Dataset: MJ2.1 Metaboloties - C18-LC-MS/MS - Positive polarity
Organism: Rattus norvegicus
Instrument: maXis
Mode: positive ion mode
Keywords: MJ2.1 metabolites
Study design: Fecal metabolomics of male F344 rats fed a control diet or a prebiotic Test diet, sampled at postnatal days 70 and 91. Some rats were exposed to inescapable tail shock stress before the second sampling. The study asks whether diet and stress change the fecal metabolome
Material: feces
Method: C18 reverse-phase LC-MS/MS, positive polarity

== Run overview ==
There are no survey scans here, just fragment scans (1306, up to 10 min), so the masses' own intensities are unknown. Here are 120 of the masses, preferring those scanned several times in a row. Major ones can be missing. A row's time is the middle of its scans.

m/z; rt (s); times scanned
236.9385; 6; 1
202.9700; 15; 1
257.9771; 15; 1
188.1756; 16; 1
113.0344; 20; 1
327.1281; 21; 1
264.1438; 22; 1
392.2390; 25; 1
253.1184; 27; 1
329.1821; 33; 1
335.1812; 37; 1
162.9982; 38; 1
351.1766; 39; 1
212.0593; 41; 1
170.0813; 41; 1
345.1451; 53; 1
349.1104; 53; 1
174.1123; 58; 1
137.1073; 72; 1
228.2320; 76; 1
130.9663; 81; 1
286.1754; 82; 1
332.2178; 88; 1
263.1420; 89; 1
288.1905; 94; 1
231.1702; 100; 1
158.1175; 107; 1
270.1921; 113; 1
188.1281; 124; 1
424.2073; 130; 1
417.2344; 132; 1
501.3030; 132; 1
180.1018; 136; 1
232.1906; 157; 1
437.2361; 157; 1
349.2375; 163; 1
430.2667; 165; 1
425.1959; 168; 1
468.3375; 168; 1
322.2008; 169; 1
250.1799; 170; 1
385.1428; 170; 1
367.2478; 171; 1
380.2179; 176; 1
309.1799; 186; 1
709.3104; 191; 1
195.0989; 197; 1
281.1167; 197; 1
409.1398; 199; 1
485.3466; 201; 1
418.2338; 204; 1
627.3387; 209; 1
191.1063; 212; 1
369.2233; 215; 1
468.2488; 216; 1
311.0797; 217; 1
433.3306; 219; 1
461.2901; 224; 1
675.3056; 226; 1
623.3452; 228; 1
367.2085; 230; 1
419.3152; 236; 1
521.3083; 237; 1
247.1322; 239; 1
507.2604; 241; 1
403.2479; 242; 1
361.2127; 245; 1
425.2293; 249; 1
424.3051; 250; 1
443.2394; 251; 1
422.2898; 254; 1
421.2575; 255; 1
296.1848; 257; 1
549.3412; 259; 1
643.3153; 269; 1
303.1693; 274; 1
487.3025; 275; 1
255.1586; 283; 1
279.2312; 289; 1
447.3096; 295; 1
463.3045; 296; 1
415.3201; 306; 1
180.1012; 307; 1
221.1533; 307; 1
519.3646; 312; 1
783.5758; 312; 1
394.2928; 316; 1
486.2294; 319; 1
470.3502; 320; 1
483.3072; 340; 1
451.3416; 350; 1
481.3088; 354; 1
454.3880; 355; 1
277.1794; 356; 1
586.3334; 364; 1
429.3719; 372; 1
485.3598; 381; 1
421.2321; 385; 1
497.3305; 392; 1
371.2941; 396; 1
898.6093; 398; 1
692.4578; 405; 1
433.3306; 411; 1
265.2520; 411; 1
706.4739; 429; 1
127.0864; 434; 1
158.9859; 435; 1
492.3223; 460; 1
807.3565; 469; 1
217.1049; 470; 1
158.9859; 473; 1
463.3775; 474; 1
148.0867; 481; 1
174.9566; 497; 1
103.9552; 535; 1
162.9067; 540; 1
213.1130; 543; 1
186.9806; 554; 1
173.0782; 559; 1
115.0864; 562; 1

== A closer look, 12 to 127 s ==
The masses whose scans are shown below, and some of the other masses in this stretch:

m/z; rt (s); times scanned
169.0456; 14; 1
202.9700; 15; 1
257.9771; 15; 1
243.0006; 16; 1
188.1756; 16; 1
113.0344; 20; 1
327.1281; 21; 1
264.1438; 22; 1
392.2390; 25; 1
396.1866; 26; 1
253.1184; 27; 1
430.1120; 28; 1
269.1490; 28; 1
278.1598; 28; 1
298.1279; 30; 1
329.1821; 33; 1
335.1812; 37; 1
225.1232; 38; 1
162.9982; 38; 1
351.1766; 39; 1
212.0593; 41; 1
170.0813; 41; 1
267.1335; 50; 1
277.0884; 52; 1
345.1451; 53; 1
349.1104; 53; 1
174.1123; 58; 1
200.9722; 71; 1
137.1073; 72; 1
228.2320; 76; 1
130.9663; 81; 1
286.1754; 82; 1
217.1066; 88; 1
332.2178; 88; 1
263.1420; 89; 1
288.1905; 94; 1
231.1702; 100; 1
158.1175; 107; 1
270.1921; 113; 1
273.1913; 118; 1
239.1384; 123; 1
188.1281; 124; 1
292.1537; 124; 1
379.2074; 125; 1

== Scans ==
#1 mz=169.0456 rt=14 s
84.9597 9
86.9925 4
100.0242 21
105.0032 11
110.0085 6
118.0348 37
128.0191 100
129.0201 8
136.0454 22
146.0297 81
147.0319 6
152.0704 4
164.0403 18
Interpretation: Likely magnesium adduct ion: MgC5H9N2O3+.

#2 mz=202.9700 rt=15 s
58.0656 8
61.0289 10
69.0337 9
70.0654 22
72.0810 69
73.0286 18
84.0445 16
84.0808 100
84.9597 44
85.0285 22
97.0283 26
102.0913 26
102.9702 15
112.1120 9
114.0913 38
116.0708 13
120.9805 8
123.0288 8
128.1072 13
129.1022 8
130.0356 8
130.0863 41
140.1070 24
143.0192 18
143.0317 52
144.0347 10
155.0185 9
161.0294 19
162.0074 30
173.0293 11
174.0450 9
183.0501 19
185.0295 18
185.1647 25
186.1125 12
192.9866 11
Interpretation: Unassigned.

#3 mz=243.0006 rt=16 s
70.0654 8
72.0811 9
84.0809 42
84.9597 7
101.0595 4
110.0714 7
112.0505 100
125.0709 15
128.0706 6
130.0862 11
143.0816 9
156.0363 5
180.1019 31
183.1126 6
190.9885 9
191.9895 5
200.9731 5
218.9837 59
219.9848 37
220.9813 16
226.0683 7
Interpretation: Unassigned.

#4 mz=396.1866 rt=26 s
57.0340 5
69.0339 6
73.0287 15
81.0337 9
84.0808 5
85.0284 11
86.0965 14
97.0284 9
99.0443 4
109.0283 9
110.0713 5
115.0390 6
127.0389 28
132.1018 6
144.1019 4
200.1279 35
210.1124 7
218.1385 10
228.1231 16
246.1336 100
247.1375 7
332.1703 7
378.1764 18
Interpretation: Likely formula C16H29NO10 ([M+H]+, ion C16H30NO10+).
Fragment ions: 57.0340 C3H5O+; 69.0339 C4H5O+; 73.0287 C3H5O2+; 81.0337 C5H5O+; 84.0808 C5H10N+; 85.0284 C4H5O2+; 86.0965 C5H12N+; 97.0284 C5H5O2+; 99.0443 C5H7O2+; 109.0283 C6H5O2+; 115.0390 C5H7O3+; 127.0389 C6H7O3+; 132.1018 C6H14NO2+; 144.1019 C7H14NO2+; 200.1279 C10H18NO3+ loss of C6H12O7; 210.1124 C11H16NO3+; 218.1385 C10H20NO4+ loss of C6H10O6; 228.1231 C11H18NO4+ loss of C5H12O6; 246.1336 C11H20NO5+ loss of C5H10O5; 332.1703 C15H26NO7+ loss of CH2O2 + H2O; 378.1764 C16H28NO9+ loss of H2O

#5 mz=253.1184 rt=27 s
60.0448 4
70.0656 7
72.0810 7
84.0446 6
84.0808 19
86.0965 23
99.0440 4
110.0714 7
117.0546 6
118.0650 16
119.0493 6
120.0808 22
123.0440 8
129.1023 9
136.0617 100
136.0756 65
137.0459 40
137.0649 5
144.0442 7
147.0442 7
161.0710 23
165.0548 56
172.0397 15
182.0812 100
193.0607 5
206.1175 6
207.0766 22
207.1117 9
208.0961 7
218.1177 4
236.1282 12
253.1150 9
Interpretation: Composition C12H17N2O4+; not identified further.
Fragment ions: 60.0448 C2H6NO+ loss of C10H11NO3; 70.0656 C4H8N+ loss of C8H9NO4; 72.0810 C4H10N+ loss of C8H7NO4; 84.0446 C4H6NO+ loss of C8H11NO3; 84.0808 C5H10N+ loss of C7H7NO4; 86.0965 C5H12N+ loss of C7H5NO4; 99.0440 C5H7O2+ loss of C7H10N2O2; 117.0546 C5H9O3+ loss of C7H8N2O; 118.0650 C8H8N+ loss of C4H9NO4; 119.0493 C8H7O+ loss of C4H10N2O3; 120.0808 C8H10N+ loss of C4H7NO4; 123.0440 C7H7O2+ loss of C5H10N2O2; 129.1023 C6H13N2O+ loss of C6H4O3; 136.0756 C8H10NO+ loss of C4H7NO3; 144.0442 C9H6NO+; 147.0442 C9H7O2+ loss of C3H10N2O2; 161.0710 C9H9N2O+ loss of C3H8O3; 165.0548 C9H9O3+ loss of C3H8N2O; 172.0397 C10H6NO2+; 182.0812 C9H12NO3+ loss of C3H5NO; 193.0607 C9H9N2O3+ loss of C3H8O; 207.0766 C10H11N2O3+ loss of C2H6O; 208.0961 C11H14NO3+ loss of CH3NO

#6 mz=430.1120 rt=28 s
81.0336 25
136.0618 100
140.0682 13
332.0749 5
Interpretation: Ion formula probably C15H21N5O8P+.
Candidates for C15H20N5O8P [M+H]+, with the chance of each: 14% CC(=O)CCC(=O)Nc1ncnc2c1ncn2C1CC(O)C(COP(=O)(O)O)O1 (in silico); 86% none of these
Fragment ions: 81.0336 C5H5O+; 136.0618 C5H6N5+; 332.0749 C10H15N5O6P+ loss of C5H6O2

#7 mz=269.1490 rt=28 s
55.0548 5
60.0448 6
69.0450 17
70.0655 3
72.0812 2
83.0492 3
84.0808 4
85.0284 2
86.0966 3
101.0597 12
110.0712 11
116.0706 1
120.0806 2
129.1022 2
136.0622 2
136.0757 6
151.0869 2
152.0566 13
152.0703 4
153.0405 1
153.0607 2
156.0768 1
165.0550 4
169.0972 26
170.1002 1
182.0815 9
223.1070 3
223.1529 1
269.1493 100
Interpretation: Ion formula probably C13H21N2O4+. The call may need more than this one scan.
Fragment ions: 55.0548 C4H7+; 60.0448 C2H6NO+; 69.0450 C3H5N2+; 70.0655 C4H8N+ loss of C9H13NO4; 72.0812 C4H10N+ loss of C9H11NO4; 83.0492 C5H7O+ loss of C8H14N2O3; 84.0808 C5H10N+ loss of C8H11NO4; 85.0284 C4H5O2+ loss of C9H16N2O2; 86.0966 C5H12N+ loss of C8H9NO4; 101.0597 C5H9O2+ loss of C8H12N2O2; 116.0706 C5H10NO2+ loss of C8H11NO2; 120.0806 C8H10N+ loss of C5H11NO4; 129.1022 C6H13N2O+ loss of C7H8O3; 136.0757 C8H10NO+ loss of C5H11NO3; 151.0869 C8H11N2O+ loss of C5H10O3; 152.0703 C8H10NO2+ loss of C5H11NO2; 165.0550 C9H9O3+ loss of C4H12N2O; 169.0972 C8H13N2O2+ loss of C5H8O2; 182.0815 C9H12NO3+ loss of C4H9NO; 223.1070 C11H15N2O3+ loss of C2H6O; 269.1493 C13H21N2O4+ precursor

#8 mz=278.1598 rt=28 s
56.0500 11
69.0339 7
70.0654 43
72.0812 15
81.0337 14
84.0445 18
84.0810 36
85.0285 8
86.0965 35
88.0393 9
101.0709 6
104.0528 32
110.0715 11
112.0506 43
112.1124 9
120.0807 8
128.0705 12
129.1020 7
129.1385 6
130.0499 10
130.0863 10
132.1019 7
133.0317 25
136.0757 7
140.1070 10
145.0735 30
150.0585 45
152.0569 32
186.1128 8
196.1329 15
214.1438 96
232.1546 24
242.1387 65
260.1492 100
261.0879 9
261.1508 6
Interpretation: Ion formula probably C12H24NO6+.
Fragment ions: 56.0500 C3H6N+; 69.0339 C4H5O+; 70.0654 C4H8N+; 72.0812 C4H10N+; 81.0337 C5H5O+; 84.0445 C4H6NO+ loss of C8H18O5; 84.0810 C5H10N+ loss of C7H14O6; 85.0285 C4H5O2+ loss of C8H19NO4; 86.0965 C5H12N+ loss of C7H12O6; 88.0393 C3H6NO2+ loss of C9H18O4; 112.1124 C7H14N+ loss of C5H10O6; 120.0807 C8H10N+; 128.0705 C6H10NO2+ loss of C6H14O4; 130.0499 C5H8NO3+ loss of C7H16O3; 130.0863 C6H12NO2+ loss of C6H12O4; 132.1019 C6H14NO2+ loss of C6H10O4; 136.0757 C8H10NO+; 140.1070 C8H14NO+ loss of C4H10O5; 186.1128 C9H16NO3+ loss of C3H8O3; 196.1329 C11H18NO2+; 214.1438 C11H20NO3+ loss of CH2O2 + H2O; 232.1546 C11H22NO4+ loss of CH2O2; 242.1387 C12H20NO4+ loss of 2 H2O; 260.1492 C12H22NO5+ loss of H2O

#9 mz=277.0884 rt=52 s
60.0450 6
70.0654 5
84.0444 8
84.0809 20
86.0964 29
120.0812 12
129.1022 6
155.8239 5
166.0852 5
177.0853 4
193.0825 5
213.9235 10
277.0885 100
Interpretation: Small ions: 70.0654 C4H8N+, 60.0450 C2H6NO+. Often a marker: 70.0654 (proline immonium); isomers are possible.

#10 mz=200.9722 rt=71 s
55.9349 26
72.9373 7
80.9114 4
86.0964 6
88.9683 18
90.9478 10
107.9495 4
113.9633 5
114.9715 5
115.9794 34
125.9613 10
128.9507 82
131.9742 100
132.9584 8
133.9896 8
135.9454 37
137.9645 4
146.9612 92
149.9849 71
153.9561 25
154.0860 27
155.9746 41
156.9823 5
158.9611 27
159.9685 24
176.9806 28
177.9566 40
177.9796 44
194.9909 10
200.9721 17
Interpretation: Likely iron adduct ion: FeC5H7NO4+. This scan alone may not settle the call.

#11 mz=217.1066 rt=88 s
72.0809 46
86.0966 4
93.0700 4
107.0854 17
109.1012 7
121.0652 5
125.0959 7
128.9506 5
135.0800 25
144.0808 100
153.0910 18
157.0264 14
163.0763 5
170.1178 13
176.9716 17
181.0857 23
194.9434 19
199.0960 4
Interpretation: Ion formula probably C10H17O5+. Another ion of the same compound would help confirm this. Some main peaks are unassigned, so the spectrum may be mixed.

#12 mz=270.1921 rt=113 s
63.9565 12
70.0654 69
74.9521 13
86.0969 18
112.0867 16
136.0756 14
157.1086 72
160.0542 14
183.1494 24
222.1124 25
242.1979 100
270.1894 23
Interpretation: Ion formula probably C12H24N5O2+.
Candidates, with the chance of each: 8% cyclo(L-Leu-Arg), CC(C)CC1NC(=O)C(CCCNC(=N)N)NC1=O as [M+H]+; 5% CCC(C)C(NC(=O)C(N)CCCN=C(N)N)C(=O)O as [M+H-H2O]+; 87% none of these
Fragment ions: 70.0654 C4H8N+; 86.0969 C5H12N+ loss of C7H12N4O2; 112.0867 C5H10N3+ loss of C7H14N2O2; 136.0756 C8H10NO+ loss of C4H14N4O; 157.1086 C6H13N4O+ loss of C6H11NO; 183.1494 C10H19N2O+ loss of C2H5N3O; 242.1979 C11H24N5O+ loss of CO; 270.1894 C12H24N5O2+ precursor

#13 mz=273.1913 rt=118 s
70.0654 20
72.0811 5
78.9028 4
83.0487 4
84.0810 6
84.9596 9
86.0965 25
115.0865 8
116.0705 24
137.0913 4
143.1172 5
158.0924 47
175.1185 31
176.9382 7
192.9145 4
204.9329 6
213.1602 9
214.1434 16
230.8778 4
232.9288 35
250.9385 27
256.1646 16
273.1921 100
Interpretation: Losses from the precursor: NH3 to 256.1646. Small ions: 158.0924 C6H12N3O2+, 116.0705 C5H10NO2+, 115.0865 C5H11N2O+, 86.0965 C5H12N+, 84.0810 C5H10N+, 72.0811 C4H10N+, 70.0654 C4H8N+. Often a marker: 86.0965 (leucine or isoleucine immonium), 70.0654 (proline immonium); isomers are possible.

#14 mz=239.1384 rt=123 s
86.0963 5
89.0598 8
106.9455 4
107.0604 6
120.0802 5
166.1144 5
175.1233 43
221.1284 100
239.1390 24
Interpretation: Likely formula C12H18N2O3 ([M+H]+, ion C12H19N2O3+).
Fragment ions: 86.0963 C5H12N+ loss of C7H7NO3; 107.0604 C6H7N2+ loss of C6H12O3; 120.0802 C8H10N+ loss of C4H9NO3; 175.1233 C11H15N2+ loss of CH2O2 + H2O; 221.1284 C12H17N2O2+ loss of H2O; 239.1390 C12H19N2O3+ precursor

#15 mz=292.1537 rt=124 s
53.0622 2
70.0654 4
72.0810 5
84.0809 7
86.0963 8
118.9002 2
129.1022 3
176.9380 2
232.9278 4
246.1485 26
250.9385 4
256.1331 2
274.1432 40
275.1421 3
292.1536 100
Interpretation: Ion formula probably C16H22NO4+.
Fragment ions: 70.0654 C4H8N+; 72.0810 C4H10N+; 84.0809 C5H10N+; 86.0963 C5H12N+; 246.1485 C15H20NO2+ loss of CH2O2; 256.1331 C16H18NO2+ loss of 2 H2O; 274.1432 C16H20NO3+ loss of H2O; 292.1536 C16H22NO4+ precursor

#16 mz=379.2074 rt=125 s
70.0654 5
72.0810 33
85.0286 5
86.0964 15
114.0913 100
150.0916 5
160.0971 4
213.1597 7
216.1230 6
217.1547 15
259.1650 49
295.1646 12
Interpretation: Likely formula C16H30N2O8 ([M+H]+, ion C16H31N2O8+).
Fragment ions: 70.0654 C4H8N+; 72.0810 C4H10N+; 85.0286 C4H5O2+; 86.0964 C5H12N+; 114.0913 C6H12NO+; 150.0916 C9H12NO+; 160.0971 C7H14NO3+; 213.1597 C11H21N2O2+ loss of C5H10O6; 216.1230 C10H18NO4+ loss of C6H13NO4; 217.1547 C10H21N2O3+ loss of C6H10O5; 259.1650 C12H23N2O4+ loss of C4H8O4; 295.1646 C15H23N2O4+

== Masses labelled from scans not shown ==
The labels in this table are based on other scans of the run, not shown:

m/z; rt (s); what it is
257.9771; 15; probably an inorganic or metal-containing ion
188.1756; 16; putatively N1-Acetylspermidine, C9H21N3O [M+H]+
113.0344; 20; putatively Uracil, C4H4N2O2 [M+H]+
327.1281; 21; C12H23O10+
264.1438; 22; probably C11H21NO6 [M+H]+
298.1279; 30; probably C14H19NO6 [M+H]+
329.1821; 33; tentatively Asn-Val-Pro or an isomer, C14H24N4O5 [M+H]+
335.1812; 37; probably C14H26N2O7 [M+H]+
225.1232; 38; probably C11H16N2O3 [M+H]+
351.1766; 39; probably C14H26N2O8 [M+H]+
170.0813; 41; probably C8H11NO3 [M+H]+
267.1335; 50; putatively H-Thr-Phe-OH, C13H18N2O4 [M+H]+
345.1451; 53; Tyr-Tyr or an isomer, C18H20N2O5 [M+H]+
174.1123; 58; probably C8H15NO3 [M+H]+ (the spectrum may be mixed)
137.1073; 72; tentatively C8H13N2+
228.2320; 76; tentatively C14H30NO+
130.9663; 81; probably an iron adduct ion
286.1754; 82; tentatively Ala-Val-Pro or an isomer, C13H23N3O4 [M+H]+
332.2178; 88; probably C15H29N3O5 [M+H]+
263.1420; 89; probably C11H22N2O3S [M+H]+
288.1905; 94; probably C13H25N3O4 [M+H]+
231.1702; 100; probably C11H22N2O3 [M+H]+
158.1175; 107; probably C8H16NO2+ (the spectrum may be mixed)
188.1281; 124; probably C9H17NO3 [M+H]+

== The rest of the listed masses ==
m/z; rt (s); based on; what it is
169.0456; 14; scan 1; probably a magnesium adduct ion
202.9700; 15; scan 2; unknown
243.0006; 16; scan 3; unknown
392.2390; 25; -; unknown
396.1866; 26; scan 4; probably C16H29NO10 [M+H]+
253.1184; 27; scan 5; C12H17N2O4+
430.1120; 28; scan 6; tentatively C15H21N5O8P+
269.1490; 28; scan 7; tentatively C13H21N2O4+
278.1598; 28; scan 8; tentatively C12H24NO6+
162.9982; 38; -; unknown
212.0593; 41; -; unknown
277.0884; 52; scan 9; unknown
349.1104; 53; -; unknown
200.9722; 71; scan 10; probably an iron adduct ion
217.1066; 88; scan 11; tentatively C10H17O5+ (the spectrum may be mixed)
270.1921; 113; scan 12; tentatively C12H24N5O2+
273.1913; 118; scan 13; unknown
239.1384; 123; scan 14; probably C12H18N2O3 [M+H]+
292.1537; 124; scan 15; tentatively C16H22NO4+
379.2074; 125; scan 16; probably C16H30N2O8 [M+H]+